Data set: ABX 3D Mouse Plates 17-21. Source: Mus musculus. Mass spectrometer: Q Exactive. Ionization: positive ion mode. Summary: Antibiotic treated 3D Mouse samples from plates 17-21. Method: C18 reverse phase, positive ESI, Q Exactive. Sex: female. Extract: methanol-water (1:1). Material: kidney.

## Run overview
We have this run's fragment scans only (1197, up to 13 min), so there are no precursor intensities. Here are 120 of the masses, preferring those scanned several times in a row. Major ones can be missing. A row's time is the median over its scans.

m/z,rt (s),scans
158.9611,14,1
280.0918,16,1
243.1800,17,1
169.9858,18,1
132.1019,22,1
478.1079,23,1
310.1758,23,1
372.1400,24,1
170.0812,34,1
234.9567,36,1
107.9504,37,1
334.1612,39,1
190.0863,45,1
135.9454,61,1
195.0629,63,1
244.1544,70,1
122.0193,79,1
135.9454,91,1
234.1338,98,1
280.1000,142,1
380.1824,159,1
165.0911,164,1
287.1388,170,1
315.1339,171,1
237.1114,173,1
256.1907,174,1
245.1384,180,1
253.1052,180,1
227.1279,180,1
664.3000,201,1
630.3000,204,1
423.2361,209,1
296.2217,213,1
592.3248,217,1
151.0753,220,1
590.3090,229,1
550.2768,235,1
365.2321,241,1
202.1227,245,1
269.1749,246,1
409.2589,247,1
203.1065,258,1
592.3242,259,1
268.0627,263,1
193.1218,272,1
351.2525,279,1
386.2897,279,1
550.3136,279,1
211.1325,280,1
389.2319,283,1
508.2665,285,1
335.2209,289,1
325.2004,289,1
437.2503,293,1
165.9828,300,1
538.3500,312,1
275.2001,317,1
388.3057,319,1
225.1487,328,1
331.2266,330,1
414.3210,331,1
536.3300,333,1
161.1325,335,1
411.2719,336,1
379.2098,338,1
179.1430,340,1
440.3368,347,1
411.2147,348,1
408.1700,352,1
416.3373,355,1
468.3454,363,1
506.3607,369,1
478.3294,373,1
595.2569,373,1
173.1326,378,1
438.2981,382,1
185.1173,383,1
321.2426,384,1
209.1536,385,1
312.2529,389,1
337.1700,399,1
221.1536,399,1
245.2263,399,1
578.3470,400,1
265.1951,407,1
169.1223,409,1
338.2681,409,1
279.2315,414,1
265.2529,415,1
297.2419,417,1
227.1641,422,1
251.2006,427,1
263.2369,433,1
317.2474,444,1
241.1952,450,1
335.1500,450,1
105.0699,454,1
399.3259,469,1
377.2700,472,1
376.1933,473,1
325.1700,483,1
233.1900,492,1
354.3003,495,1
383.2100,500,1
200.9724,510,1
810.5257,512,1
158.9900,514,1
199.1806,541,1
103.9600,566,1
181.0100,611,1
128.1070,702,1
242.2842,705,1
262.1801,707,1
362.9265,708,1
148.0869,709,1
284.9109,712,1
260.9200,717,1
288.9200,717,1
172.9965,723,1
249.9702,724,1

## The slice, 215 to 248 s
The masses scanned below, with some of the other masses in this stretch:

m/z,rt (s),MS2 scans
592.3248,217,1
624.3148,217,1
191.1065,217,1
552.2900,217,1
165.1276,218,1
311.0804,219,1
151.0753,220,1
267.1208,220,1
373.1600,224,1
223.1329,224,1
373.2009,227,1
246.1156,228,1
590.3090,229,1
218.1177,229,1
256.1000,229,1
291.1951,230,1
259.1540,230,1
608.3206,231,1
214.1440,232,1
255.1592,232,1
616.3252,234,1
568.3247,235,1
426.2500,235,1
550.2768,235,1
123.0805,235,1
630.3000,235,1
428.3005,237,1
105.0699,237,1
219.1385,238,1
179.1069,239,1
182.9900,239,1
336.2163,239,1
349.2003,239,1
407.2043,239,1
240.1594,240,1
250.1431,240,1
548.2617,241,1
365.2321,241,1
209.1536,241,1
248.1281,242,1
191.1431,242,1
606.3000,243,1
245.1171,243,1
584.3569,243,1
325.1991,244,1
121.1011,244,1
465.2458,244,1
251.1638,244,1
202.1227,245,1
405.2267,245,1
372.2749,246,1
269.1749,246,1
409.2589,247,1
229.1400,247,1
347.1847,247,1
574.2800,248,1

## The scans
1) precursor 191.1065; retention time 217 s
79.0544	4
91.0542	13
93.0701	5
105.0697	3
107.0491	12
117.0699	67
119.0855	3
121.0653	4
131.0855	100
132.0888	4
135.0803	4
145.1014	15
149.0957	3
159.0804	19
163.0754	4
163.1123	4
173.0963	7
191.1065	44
The ion is C12H15O2+. (p = 1.00).
Assigned peaks:
- 91.0542: C7H7+
- 93.0701: C7H9+ loss of C5H6O2
- 107.0491: C7H7O+ loss of C5H8O
- 117.0699: C9H9+ loss of C3H6O2
- 131.0855: C10H11+ loss of C2H4O2
- 145.1014: C11H13+ loss of CH2O2
- 159.0804: C11H11O+ loss of CH4O
- 163.0754: C10H11O2+ loss of C2H4
- 163.1123: C11H15O+ loss of CO
- 173.0963: C12H13O+ loss of H2O
- 191.1065: precursor

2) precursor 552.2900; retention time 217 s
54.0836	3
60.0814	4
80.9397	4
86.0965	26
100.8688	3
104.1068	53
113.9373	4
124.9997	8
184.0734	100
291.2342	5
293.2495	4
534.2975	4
Small ions: 104.1068 C5H14NO+, 86.0965 C5H12N+. Possible markers: 104.1068 (choline).

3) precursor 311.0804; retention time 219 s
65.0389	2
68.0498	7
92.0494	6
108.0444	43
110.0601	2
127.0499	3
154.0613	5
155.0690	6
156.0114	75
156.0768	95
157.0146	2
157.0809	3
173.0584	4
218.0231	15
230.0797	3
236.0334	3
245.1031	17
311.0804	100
C12H14N4O4S, seen as [M+H]+. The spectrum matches Sulfadimethoxine, COc1cc(NS(=O)(=O)c2ccc(N)cc2)nc(OC)n1 (MSI level 2). Alternative with the same formula: Sulfadoxine (COc1ncnc(NS(=O)(=O)c2ccc(N)cc2)c1OC).
Assigned peaks:
- 65.0389: C5H5+
- 92.0494: C6H6N+
- 108.0444: C6H6NO+
- 110.0601: C6H8NO+
- 127.0499: C5H7N2O2+
- 154.0613: C6H8N3O2+
- 156.0114: C6H6NO2S+
- 156.0768: C6H10N3O2+
- 218.0231: C6H8N3O4S+ loss of C6H7N
- 245.1031: C12H13N4O2+ loss of H2O2S
- 311.0804: precursor

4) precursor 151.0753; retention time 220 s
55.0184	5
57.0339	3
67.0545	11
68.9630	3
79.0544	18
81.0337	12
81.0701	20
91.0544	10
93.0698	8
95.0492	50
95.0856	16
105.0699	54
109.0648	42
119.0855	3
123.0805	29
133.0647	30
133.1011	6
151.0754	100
The ion is C9H11O2+. (p = 1.00).
Assigned peaks:
- 55.0184: C3H3O+ loss of C6H8O
- 57.0339: C3H5O+ loss of C6H6O
- 67.0545: C5H7+ loss of C4H4O2
- 79.0544: C6H7+ loss of C3H4O2
- 81.0337: C5H5O+ loss of C4H6O
- 81.0701: C6H9+ loss of C3H2O2
- 91.0544: C7H7+ loss of C2H4O2
- 93.0698: C7H9+ loss of C2H2O2
- 95.0492: C6H7O+ loss of C3H4O
- 95.0856: C7H11+ loss of C2O2
- 105.0699: C8H9+ loss of CH2O2
- 109.0648: C7H9O+ loss of C2H2O
- 123.0805: C8H11O+ loss of CO
- 133.0647: C9H9O+ loss of H2O
- 151.0754: precursor

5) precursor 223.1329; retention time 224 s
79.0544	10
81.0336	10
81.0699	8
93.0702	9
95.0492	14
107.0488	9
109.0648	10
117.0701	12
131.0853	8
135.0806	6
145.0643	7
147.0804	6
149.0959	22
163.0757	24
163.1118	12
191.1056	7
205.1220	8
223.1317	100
The ion is C13H19O3+. (p = 0.99).
Assigned peaks:
- 79.0544: C6H7+
- 81.0336: C5H5O+
- 81.0699: C6H9+
- 93.0702: C7H9+
- 95.0492: C6H7O+
- 107.0488: C7H7O+
- 109.0648: C7H9O+
- 117.0701: C9H9+
- 131.0853: C10H11+ loss of C3H8O3
- 135.0806: C9H11O+ loss of C4H8O2
- 145.0643: C10H9O+
- 147.0804: C10H11O+ loss of C3H8O2
- 149.0959: C10H13O+ loss of C3H6O2
- 163.0757: C10H11O2+ loss of C3H8O
- 163.1118: C11H15O+ loss of C2H4O2
- 205.1220: C13H17O2+ loss of H2O
- 223.1317: precursor

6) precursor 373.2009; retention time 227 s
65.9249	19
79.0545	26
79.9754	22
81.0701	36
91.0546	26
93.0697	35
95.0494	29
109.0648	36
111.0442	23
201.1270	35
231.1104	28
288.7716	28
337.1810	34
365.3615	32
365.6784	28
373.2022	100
The ion is C22H29O5+. (p = 0.93).
Assigned peaks:
- 79.0545: C6H7+
- 81.0701: C6H9+
- 91.0546: C7H7+
- 93.0697: C7H9+
- 95.0494: C6H7O+
- 109.0648: C7H9O+
- 111.0442: C6H7O2+
- 201.1270: C14H17O+
- 337.1810: C22H25O3+ loss of 2 H2O
- 373.2022: precursor

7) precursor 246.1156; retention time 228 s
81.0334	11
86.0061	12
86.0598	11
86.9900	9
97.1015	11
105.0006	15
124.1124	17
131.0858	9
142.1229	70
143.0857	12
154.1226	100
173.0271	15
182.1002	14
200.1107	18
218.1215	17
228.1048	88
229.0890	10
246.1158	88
The ion is C11H20NO3S+. (p = 0.98).
Assigned peaks:
- 81.0334: C5H5O+
- 86.0061: C3H4NS+
- 86.0598: C4H8NO+
- 86.9900: C3H3OS+
- 97.1015: C7H13+
- 105.0006: C3H5O2S+
- 124.1124: C8H14N+
- 131.0858: C10H11+
- 142.1229: C8H16NO+
- 143.0857: C11H11+
- 154.1226: C9H16NO+ loss of C2H4O2S
- 173.0271: C7H9O3S+ loss of C4H11N
- 182.1002: C10H16NS+ loss of CH2O2 + H2O
- 200.1107: C10H18NOS+ loss of CH2O2
- 218.1215: C10H20NO2S+ loss of CO
- 228.1048: C11H18NO2S+ loss of H2O
- 229.0890: C11H17O3S+ loss of NH3
- 246.1158: precursor

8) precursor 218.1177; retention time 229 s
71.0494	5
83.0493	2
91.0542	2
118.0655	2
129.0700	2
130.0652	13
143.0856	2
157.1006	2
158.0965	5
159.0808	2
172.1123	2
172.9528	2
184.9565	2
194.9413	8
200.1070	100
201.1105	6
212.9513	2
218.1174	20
Likely formula C13H15NO2 ([M+H]+, ion C13H16NO2+). (p = 0.93).
Ranked candidates for C13H15NO2 [M+H]+:
- 4-(1H-indol-3-yl)-3-methylbutanoic acid, CC(CC(=O)O)Cc1c[nH]c2ccccc12 (46%)
- 3-hydroxy-5-(1H-indol-3-yl)pentan-2-one, CC(=O)C(O)CCc1c[nH]c2ccccc12 (12%)
- CCC(=O)C(O)Cc1c[nH]c2ccccc12 (in silico) (4%)
- 1-hydroxy-1-(1H-indol-3-yl)-3-methylbutan-2-one, CC(C)C(=O)C(O)c1c[nH]c2ccccc12 (3%)
- other (35%)
Assigned peaks:
- 71.0494: C4H7O+
- 130.0652: C9H8N+ loss of C4H8O2
- 158.0965: C11H12N+ loss of C2H4O2
- 200.1070: C13H14NO+ loss of H2O
- 218.1174: precursor

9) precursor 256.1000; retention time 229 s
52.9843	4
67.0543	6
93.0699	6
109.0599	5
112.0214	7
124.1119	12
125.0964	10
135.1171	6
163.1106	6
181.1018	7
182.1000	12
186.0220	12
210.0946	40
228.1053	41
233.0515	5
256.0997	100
The ion is C12H18NO3S+. (p = 0.98).
Assigned peaks:
- 67.0543: C5H7+
- 93.0699: C7H9+
- 112.0214: C5H6NS+
- 124.1119: C8H14N+
- 125.0964: C8H13O+
- 135.1171: C10H15+
- 182.1000: C10H16NS+ loss of C2H2O3
- 186.0220: C7H8NO3S+ loss of C5H10
- 210.0946: C11H16NOS+ loss of CH2O2
- 228.1053: C11H18NO2S+ loss of CO
- 256.0997: precursor

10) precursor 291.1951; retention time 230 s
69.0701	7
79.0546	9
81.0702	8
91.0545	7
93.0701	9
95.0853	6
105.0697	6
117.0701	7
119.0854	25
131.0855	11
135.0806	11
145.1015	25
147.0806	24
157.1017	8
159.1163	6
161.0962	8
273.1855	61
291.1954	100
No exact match. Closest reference: Prostaglandin A1, CCCCCC(O)C=CC1C=CC(=O)C1CCCCCCC(=O)O ([M+H-H2O]+ 319.2268), shifted by -28.0313 (-C2H4). That gives C18H27O3+. The formula is firmer than the structure.
Assigned peaks:
- 69.0701: C5H9+
- 79.0546: C6H7+
- 81.0702: C6H9+
- 91.0545: C7H7+
- 93.0701: C7H9+
- 95.0853: C7H11+
- 105.0697: C8H9+
- 117.0701: C9H9+
- 119.0854: C9H11+
- 131.0855: C10H11+
- 135.0806: C9H11O+
- 145.1015: C11H13+
- 147.0806: C10H11O+
- 157.1017: C12H13+
- 159.1163: C12H15+
- 161.0962: C11H13O+
- 273.1855: C18H25O2+ loss of H2O
- 291.1954: precursor

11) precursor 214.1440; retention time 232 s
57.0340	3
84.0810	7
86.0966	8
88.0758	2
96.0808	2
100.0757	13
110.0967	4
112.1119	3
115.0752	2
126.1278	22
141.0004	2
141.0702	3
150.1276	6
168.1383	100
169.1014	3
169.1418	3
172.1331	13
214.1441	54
Likely formula C11H19NO3 ([M+H]+, ion C11H20NO3+). (p = 0.94).
Ranked candidates for C11H19NO3 [M+H]+:
- 4-methyl-2-[[(Z)-4-oxopent-2-en-2-yl]amino]pentanoic acid, CC(=O)C=C(C)NC(CC(C)C)C(=O)O (30%)
- CCC(C)C(NC(C)=CC(C)=O)C(=O)O (in silico) (3%)
- other (67%)
Assigned peaks:
- 84.0810: C5H10N+
- 86.0966: C5H12N+
- 100.0757: C5H10NO+
- 126.1278: C8H16N+ loss of C3H4O3
- 150.1276: C10H16N+ loss of CH2O2 + H2O
- 168.1383: C10H18NO+ loss of CH2O2
- 172.1331: C9H18NO2+ loss of C2H2O
- 214.1441: precursor

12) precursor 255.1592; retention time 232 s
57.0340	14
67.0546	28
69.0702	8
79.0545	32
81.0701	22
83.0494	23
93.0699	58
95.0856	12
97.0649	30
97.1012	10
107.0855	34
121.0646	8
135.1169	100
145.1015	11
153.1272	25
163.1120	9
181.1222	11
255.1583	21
The ion is C14H23O4+. (p = 0.99).
Assigned peaks:
- 57.0340: C3H5O+
- 67.0546: C5H7+
- 69.0702: C5H9+
- 79.0545: C6H7+
- 81.0701: C6H9+
- 83.0494: C5H7O+
- 93.0699: C7H9+
- 95.0856: C7H11+
- 97.0649: C6H9O+
- 97.1012: C7H13+
- 107.0855: C8H11+
- 121.0646: C8H9O+
- 135.1169: C10H15+
- 145.1015: C11H13+
- 153.1272: C10H17O+
- 163.1120: C11H15O+ loss of C3H8O3
- 181.1222: C11H17O2+ loss of C3H6O2
- 255.1583: precursor

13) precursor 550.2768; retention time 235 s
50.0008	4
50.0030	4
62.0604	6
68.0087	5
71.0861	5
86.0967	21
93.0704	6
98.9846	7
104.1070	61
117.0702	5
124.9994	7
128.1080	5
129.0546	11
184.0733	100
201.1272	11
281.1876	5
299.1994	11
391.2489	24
Candidate ion formulas, none certain: C25H45NO10P+ 0.58; C27H45KNO8+ 0.23. The first would be C25H44NO10P as [M+H]+. Under C25H45NO10P+: fragments: 391.2489 C23H35O5+, 281.1876 C13H30O4P+, 201.1272 C14H17O+, 184.0733 C5H15NO4P+, 129.0546 C6H9O3+, 128.1080 C7H14NO+, 124.9994 C2H6O4P+, 117.0702 C9H9+, 104.1070 C5H14NO+, 98.9846 H4O4P+, 93.0704 C7H9+, 86.0967 C5H12N+, 71.0861 C5H11+, 62.0604 C2H8NO+, 50.0030 C3N+.

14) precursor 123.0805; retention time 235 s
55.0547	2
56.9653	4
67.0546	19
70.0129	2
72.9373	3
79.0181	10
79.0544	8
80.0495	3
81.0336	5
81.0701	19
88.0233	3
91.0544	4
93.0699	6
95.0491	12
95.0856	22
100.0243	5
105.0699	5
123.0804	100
The ion is C8H11O+. (p = 1.00).
Assigned peaks:
- 55.0547: C4H7+ loss of C4H4O
- 67.0546: C5H7+ loss of C3H4O
- 79.0181: C5H3O+ loss of C3H8
- 79.0544: C6H7+ loss of C2H4O
- 81.0336: C5H5O+ loss of C3H6
- 81.0701: C6H9+ loss of C2H2O
- 91.0544: C7H7+ loss of CH4O
- 93.0699: C7H9+ loss of CH2O
- 95.0491: C6H7O+ loss of C2H4
- 95.0856: C7H11+ loss of CO
- 105.0699: C8H9+ loss of H2O
- 123.0804: precursor

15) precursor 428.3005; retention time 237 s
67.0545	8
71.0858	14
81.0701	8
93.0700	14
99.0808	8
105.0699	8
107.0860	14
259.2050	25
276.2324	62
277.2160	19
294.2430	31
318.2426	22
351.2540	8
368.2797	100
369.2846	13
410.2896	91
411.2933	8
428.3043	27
The ion is C23H42NO6+. (p = 0.99).
Assigned peaks:
- 67.0545: C5H7+
- 71.0858: C5H11+
- 81.0701: C6H9+
- 93.0700: C7H9+
- 99.0808: C6H11O+
- 105.0699: C8H9+
- 107.0860: C8H11+
- 276.2324: C18H30NO+
- 277.2160: C18H29O2+
- 294.2430: C18H32NO2+
- 318.2426: C20H32NO2+
- 351.2540: C21H35O4+ loss of C2H7NO2
- 368.2797: C21H38NO4+ loss of C2H4O2
- 410.2896: C23H40NO5+ loss of H2O
- 428.3043: precursor

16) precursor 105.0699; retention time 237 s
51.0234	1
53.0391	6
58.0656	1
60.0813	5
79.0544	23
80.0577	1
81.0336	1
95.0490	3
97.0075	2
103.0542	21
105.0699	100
The ion is C8H9+. (p = 1.00).
Assigned peaks:
- 53.0391: C4H5+ loss of C4H4
- 79.0544: C6H7+ loss of C2H2
- 105.0699: precursor

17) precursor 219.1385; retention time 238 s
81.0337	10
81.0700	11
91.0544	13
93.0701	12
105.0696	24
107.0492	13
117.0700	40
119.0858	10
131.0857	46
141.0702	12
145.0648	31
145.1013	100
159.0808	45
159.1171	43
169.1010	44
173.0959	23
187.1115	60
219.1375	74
The ion is C14H19O2+. (p = 1.00).
Assigned peaks:
- 81.0337: C5H5O+
- 81.0700: C6H9+
- 91.0544: C7H7+
- 93.0701: C7H9+
- 105.0696: C8H9+
- 107.0492: C7H7O+
- 117.0700: C9H9+
- 119.0858: C9H11+
- 131.0857: C10H11+ loss of C4H8O2
- 141.0702: C11H9+
- 145.0648: C10H9O+ loss of C4H10O
- 145.1013: C11H13+ loss of C3H6O2
- 159.0808: C11H11O+ loss of C3H8O
- 159.1171: C12H15+ loss of C2H4O2
- 169.1010: C13H13+
- 173.0959: C12H13O+ loss of C2H6O
- 187.1115: C13H15O+ loss of CH4O
- 219.1375: precursor

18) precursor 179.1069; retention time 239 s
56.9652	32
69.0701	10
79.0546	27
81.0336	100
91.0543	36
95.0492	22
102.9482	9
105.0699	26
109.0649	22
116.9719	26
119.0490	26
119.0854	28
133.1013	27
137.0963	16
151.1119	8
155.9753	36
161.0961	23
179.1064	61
The ion is C11H15O2+. (p = 0.99).
Assigned peaks:
- 69.0701: C5H9+
- 79.0546: C6H7+
- 81.0336: C5H5O+ loss of C6H10O
- 91.0543: C7H7+ loss of C4H8O2
- 95.0492: C6H7O+ loss of C5H8O
- 105.0699: C8H9+ loss of C3H6O2
- 109.0649: C7H9O+ loss of C4H6O
- 119.0490: C8H7O+ loss of C3H8O
- 119.0854: C9H11+ loss of C2H4O2
- 133.1013: C10H13+ loss of CH2O2
- 137.0963: C9H13O+ loss of C2H2O
- 151.1119: C10H15O+ loss of CO
- 161.0961: C11H13O+ loss of H2O
- 179.1064: precursor

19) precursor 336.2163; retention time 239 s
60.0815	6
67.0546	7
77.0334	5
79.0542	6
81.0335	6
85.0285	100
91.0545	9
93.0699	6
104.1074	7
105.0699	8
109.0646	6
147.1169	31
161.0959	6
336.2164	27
The ion is C19H30NO4+. (p = 1.00). Class: Fatty Acyls.
Assigned peaks:
- 60.0815: C3H10N+
- 67.0546: C5H7+
- 79.0542: C6H7+
- 81.0335: C5H5O+
- 85.0285: C4H5O2+
- 91.0545: C7H7+
- 93.0699: C7H9+
- 104.1074: C5H14NO+
- 105.0699: C8H9+
- 109.0646: C7H9O+
- 147.1169: C11H15+
- 161.0959: C11H13O+
- 336.2164: precursor

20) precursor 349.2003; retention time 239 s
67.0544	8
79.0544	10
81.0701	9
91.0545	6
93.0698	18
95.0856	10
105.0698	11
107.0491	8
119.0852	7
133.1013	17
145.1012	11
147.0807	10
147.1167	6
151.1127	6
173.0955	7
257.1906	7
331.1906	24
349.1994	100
The ion is C20H29O5+. (p = 0.99).
Assigned peaks:
- 67.0544: C5H7+
- 79.0544: C6H7+
- 81.0701: C6H9+
- 91.0545: C7H7+
- 93.0698: C7H9+
- 95.0856: C7H11+
- 105.0698: C8H9+
- 107.0491: C7H7O+
- 119.0852: C9H11+
- 133.1013: C10H13+
- 145.1012: C11H13+
- 147.0807: C10H11O+
- 147.1167: C11H15+
- 151.1127: C10H15O+
- 173.0955: C12H13O+
- 257.1906: C18H25O+ loss of C2H4O4
- 331.1906: C20H27O4+ loss of H2O
- 349.1994: precursor

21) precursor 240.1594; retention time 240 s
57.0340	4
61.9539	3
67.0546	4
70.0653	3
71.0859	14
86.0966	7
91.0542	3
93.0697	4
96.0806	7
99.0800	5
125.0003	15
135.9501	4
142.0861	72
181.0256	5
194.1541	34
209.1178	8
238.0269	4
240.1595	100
The ion is C13H22NO3+. (p = 1.00). Class: Carboxylic acids and derivatives.
Assigned peaks:
- 57.0340: C3H5O+
- 67.0546: C5H7+
- 70.0653: C4H8N+
- 71.0859: C5H11+
- 86.0966: C5H12N+
- 91.0542: C7H7+
- 93.0697: C7H9+
- 96.0806: C6H10N+
- 99.0800: C6H11O+
- 142.0861: C7H12NO2+ loss of C6H10O
- 194.1541: C12H20NO+ loss of CH2O2
- 209.1178: C12H17O3+ loss of CH5N
- 240.1595: precursor

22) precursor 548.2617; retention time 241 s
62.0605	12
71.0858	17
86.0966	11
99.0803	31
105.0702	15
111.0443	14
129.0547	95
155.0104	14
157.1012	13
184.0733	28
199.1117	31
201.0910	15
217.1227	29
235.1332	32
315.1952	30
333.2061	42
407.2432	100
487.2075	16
Mass differences fit C2H8NO4P to 407.2432. Candidate ion formulas, none certain: C25H43NO10P+ 0.79. Under C25H43NO10P+: assigned product ions: 487.2075 C23H36O9P+, 407.2432 C23H35O6+, 333.2061 C20H29O4+, 315.1952 C20H27O3+, 235.1332 C14H19O3+, 217.1227 C14H17O2+, 201.0910 C13H13O2+, 199.1117 C14H15O+, 184.0733 C5H15NO4P+, 157.1012 C12H13+, 155.0104 C3H8O5P+, 129.0547 C6H9O3+, 111.0443 C6H7O2+, 105.0702 C8H9+, 99.0803 C6H11O+, 86.0966 C5H12N+, 71.0858 C5H11+, 62.0605 C2H8NO+.

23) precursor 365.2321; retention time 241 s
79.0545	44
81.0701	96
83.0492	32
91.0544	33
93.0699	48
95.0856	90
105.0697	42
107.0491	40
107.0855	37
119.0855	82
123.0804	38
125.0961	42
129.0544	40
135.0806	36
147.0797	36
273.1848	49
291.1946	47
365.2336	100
The ion is C21H33O5+. (p = 1.00).
Assigned peaks:
- 79.0545: C6H7+
- 81.0701: C6H9+
- 83.0492: C5H7O+
- 91.0544: C7H7+
- 93.0699: C7H9+
- 95.0856: C7H11+
- 105.0697: C8H9+
- 107.0491: C7H7O+
- 107.0855: C8H11+
- 119.0855: C9H11+
- 123.0804: C8H11O+
- 125.0961: C8H13O+
- 129.0544: C6H9O3+
- 135.0806: C9H11O+
- 147.0797: C10H11O+
- 273.1848: C18H25O2+ loss of C3H8O3
- 291.1946: C18H27O3+ loss of C3H6O2
- 365.2336: precursor

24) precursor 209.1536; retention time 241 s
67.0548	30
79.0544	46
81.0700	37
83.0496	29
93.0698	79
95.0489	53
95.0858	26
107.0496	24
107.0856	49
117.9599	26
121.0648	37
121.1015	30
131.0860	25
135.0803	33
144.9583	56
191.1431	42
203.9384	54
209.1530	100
The ion is C13H21O2+. (p = 0.99).
Assigned peaks:
- 67.0548: C5H7+
- 79.0544: C6H7+
- 81.0700: C6H9+
- 83.0496: C5H7O+
- 93.0698: C7H9+
- 95.0489: C6H7O+
- 95.0858: C7H11+
- 107.0496: C7H7O+
- 107.0856: C8H11+
- 121.0648: C8H9O+ loss of C5H12O
- 121.1015: C9H13+ loss of C4H8O2
- 131.0860: C10H11+
- 135.0803: C9H11O+ loss of C4H10O
- 191.1431: C13H19O+ loss of H2O
- 209.1530: precursor

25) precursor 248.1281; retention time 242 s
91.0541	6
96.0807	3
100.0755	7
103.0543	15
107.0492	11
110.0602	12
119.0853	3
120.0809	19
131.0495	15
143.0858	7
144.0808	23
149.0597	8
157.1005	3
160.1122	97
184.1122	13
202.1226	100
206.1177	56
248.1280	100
Likely formula C14H17NO3 ([M+H]+, ion C14H18NO3+). (p = 0.99). Class: Carboxylic acids and derivatives.
Ranked candidates for C14H17NO3 [M+H]+:
- 2-(4-oxopent-2-en-2-ylamino)-3-phenylpropanoic acid, CC(=O)C=C(C)NC(Cc1ccccc1)C(=O)O (44%)
- other (56%)
Assigned peaks:
- 91.0541: C7H7+
- 100.0755: C5H10NO+
- 103.0543: C8H7+
- 107.0492: C7H7O+
- 110.0602: C6H8NO+
- 120.0809: C8H10N+
- 131.0495: C9H7O+
- 143.0858: C11H11+
- 144.0808: C10H10N+
- 149.0597: C9H9O2+ loss of C5H9NO
- 160.1122: C11H14N+ loss of C3H4O3
- 184.1122: C13H14N+ loss of CH2O2 + H2O
- 202.1226: C13H16NO+ loss of CH2O2
- 206.1177: C12H16NO2+ loss of C2H2O
- 248.1280: precursor

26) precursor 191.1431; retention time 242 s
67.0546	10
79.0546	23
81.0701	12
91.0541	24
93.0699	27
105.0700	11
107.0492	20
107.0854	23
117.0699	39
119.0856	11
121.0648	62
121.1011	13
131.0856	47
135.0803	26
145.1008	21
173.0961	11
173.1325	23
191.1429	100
The ion is C13H19O+. (p = 1.00).
Assigned peaks:
- 67.0546: C5H7+
- 79.0546: C6H7+
- 81.0701: C6H9+
- 91.0541: C7H7+
- 93.0699: C7H9+ loss of C6H10O
- 105.0700: C8H9+ loss of C5H10O
- 107.0492: C7H7O+ loss of C6H12
- 107.0854: C8H11+ loss of C5H8O
- 117.0699: C9H9+ loss of C4H10O
- 119.0856: C9H11+ loss of C4H8O
- 121.0648: C8H9O+ loss of C5H10
- 121.1011: C9H13+ loss of C4H6O
- 131.0856: C10H11+ loss of C3H8O
- 135.0803: C9H11O+ loss of C4H8
- 145.1008: C11H13+ loss of C2H6O
- 173.1325: C13H17+ loss of H2O
- 191.1429: precursor

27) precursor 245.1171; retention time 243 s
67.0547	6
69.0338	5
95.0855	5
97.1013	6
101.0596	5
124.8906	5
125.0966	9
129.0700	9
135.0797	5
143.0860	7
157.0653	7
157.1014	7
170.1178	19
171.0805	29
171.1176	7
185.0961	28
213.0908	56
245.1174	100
The ion is C15H17O3+. (p = 1.00).
Assigned peaks:
- 67.0547: C5H7+
- 69.0338: C4H5O+
- 95.0855: C7H11+
- 97.1013: C7H13+
- 101.0596: C5H9O2+
- 125.0966: C8H13O+
- 129.0700: C10H9+
- 135.0797: C9H11O+
- 143.0860: C11H11+
- 157.0653: C11H9O+ loss of C4H8O2
- 157.1014: C12H13+ loss of C3H4O3
- 171.0805: C12H11O+ loss of C3H6O2
- 171.1176: C13H15+ loss of C2H2O3
- 185.0961: C13H13O+ loss of C2H4O2
- 213.0908: C14H13O2+ loss of CH4O
- 245.1174: precursor

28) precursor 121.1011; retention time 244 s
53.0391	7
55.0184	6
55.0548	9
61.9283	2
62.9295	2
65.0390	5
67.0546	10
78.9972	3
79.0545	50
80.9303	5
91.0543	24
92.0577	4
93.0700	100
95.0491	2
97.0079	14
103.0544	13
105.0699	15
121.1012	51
The ion is C9H13+. (p = 1.00).
Assigned peaks:
- 53.0391: C4H5+ loss of C5H8
- 55.0548: C4H7+ loss of C5H6
- 65.0390: C5H5+ loss of C4H8
- 67.0546: C5H7+ loss of C4H6
- 79.0545: C6H7+ loss of C3H6
- 91.0543: C7H7+ loss of C2H6
- 93.0700: C7H9+ loss of C2H4
- 105.0699: C8H9+ loss of CH4
- 121.1012: precursor

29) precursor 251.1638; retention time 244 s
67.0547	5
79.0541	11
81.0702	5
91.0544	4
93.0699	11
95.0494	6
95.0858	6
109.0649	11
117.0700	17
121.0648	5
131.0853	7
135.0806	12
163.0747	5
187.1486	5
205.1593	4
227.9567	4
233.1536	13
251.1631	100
The ion is C15H23O3+. (p = 1.00).
Assigned peaks:
- 67.0547: C5H7+
- 79.0541: C6H7+
- 81.0702: C6H9+
- 91.0544: C7H7+
- 93.0699: C7H9+
- 95.0494: C6H7O+
- 95.0858: C7H11+
- 109.0649: C7H9O+
- 117.0700: C9H9+
- 121.0648: C8H9O+
- 131.0853: C10H11+
- 135.0806: C9H11O+
- 163.0747: C10H11O2+ loss of C5H12O
- 187.1486: C14H19+ loss of CH2O2 + H2O
- 205.1593: C14H21O+ loss of CH2O2
- 233.1536: C15H21O2+ loss of H2O
- 251.1631: precursor

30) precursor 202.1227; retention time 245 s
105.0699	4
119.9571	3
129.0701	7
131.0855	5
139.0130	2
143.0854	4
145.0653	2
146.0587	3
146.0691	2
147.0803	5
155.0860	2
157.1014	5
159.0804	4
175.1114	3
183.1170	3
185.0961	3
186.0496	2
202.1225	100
The ion is C13H16NO+. (p = 0.98).
Assigned peaks:
- 105.0699: C8H9+ loss of C5H7NO
- 129.0701: C10H9+ loss of C3H7NO
- 131.0855: C10H11+ loss of C3H5NO
- 143.0854: C11H11+ loss of C2H5NO
- 145.0653: C10H9O+ loss of C3H7N
- 147.0803: C10H11O+ loss of C3H5N
- 155.0860: C12H11+ loss of CH5NO
- 157.1014: C12H13+ loss of CH3NO
- 159.0804: C11H11O+ loss of C2H5N
- 175.1114: C12H15O+ loss of HCN
- 185.0961: C13H13O+ loss of NH3
- 202.1225: precursor

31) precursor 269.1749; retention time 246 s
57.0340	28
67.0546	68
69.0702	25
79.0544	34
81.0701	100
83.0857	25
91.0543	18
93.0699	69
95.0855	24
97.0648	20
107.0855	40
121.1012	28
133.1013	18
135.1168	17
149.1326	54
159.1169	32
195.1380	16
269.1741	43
The ion is C15H25O4+. (p = 1.00).
Assigned peaks:
- 57.0340: C3H5O+
- 67.0546: C5H7+
- 69.0702: C5H9+
- 79.0544: C6H7+
- 81.0701: C6H9+
- 83.0857: C6H11+
- 91.0543: C7H7+
- 93.0699: C7H9+
- 95.0855: C7H11+
- 97.0648: C6H9O+
- 107.0855: C8H11+
- 121.1012: C9H13+
- 133.1013: C10H13+
- 135.1168: C10H15+
- 149.1326: C11H17+
- 159.1169: C12H15+
- 195.1380: C12H19O2+ loss of C3H6O2
- 269.1741: precursor

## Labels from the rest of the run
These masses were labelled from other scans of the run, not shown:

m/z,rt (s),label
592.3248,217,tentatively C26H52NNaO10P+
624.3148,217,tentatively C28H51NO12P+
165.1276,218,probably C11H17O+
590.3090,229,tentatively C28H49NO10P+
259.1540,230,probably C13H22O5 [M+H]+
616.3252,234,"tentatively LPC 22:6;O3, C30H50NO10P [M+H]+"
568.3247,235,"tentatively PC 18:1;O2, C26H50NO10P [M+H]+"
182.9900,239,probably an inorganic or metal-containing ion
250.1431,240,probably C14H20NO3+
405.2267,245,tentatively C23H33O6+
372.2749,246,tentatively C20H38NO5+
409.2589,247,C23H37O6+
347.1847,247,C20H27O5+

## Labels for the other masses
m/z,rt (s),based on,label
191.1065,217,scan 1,C12H15O2+
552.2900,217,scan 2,unlabelled
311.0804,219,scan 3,"putatively Sulfadimethoxine or an isomer, C12H14N4O4S [M+H]+, often an added standard"
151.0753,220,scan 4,C9H11O2+
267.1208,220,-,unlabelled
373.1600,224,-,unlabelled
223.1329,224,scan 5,C13H19O3+
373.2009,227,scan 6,C22H29O5+
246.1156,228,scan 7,C11H20NO3S+
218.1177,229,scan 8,probably C13H15NO2 [M+H]+
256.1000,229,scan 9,C12H18NO3S+
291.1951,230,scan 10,C18H27O3+
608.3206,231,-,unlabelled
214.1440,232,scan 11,probably C11H19NO3 [M+H]+
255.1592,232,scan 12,C14H23O4+
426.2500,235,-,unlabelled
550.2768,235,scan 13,unlabelled
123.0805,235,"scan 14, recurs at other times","C8H11O+ (perhaps background, or a peak's tail)"
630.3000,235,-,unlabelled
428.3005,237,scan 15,C23H42NO6+
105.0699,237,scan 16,C8H9+
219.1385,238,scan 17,C14H19O2+
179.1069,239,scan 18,C11H15O2+
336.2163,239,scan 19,C19H30NO4+
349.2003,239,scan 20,C20H29O5+
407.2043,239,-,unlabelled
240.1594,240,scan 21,C13H22NO3+
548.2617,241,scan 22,unlabelled
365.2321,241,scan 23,C21H33O5+
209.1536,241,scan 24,C13H21O2+
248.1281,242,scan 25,probably C14H17NO3 [M+H]+
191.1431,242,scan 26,C13H19O+
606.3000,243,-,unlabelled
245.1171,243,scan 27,C15H17O3+
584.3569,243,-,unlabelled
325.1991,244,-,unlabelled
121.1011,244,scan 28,C9H13+
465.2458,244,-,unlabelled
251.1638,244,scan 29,C15H23O3+
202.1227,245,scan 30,C13H16NO+
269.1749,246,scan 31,C15H25O4+
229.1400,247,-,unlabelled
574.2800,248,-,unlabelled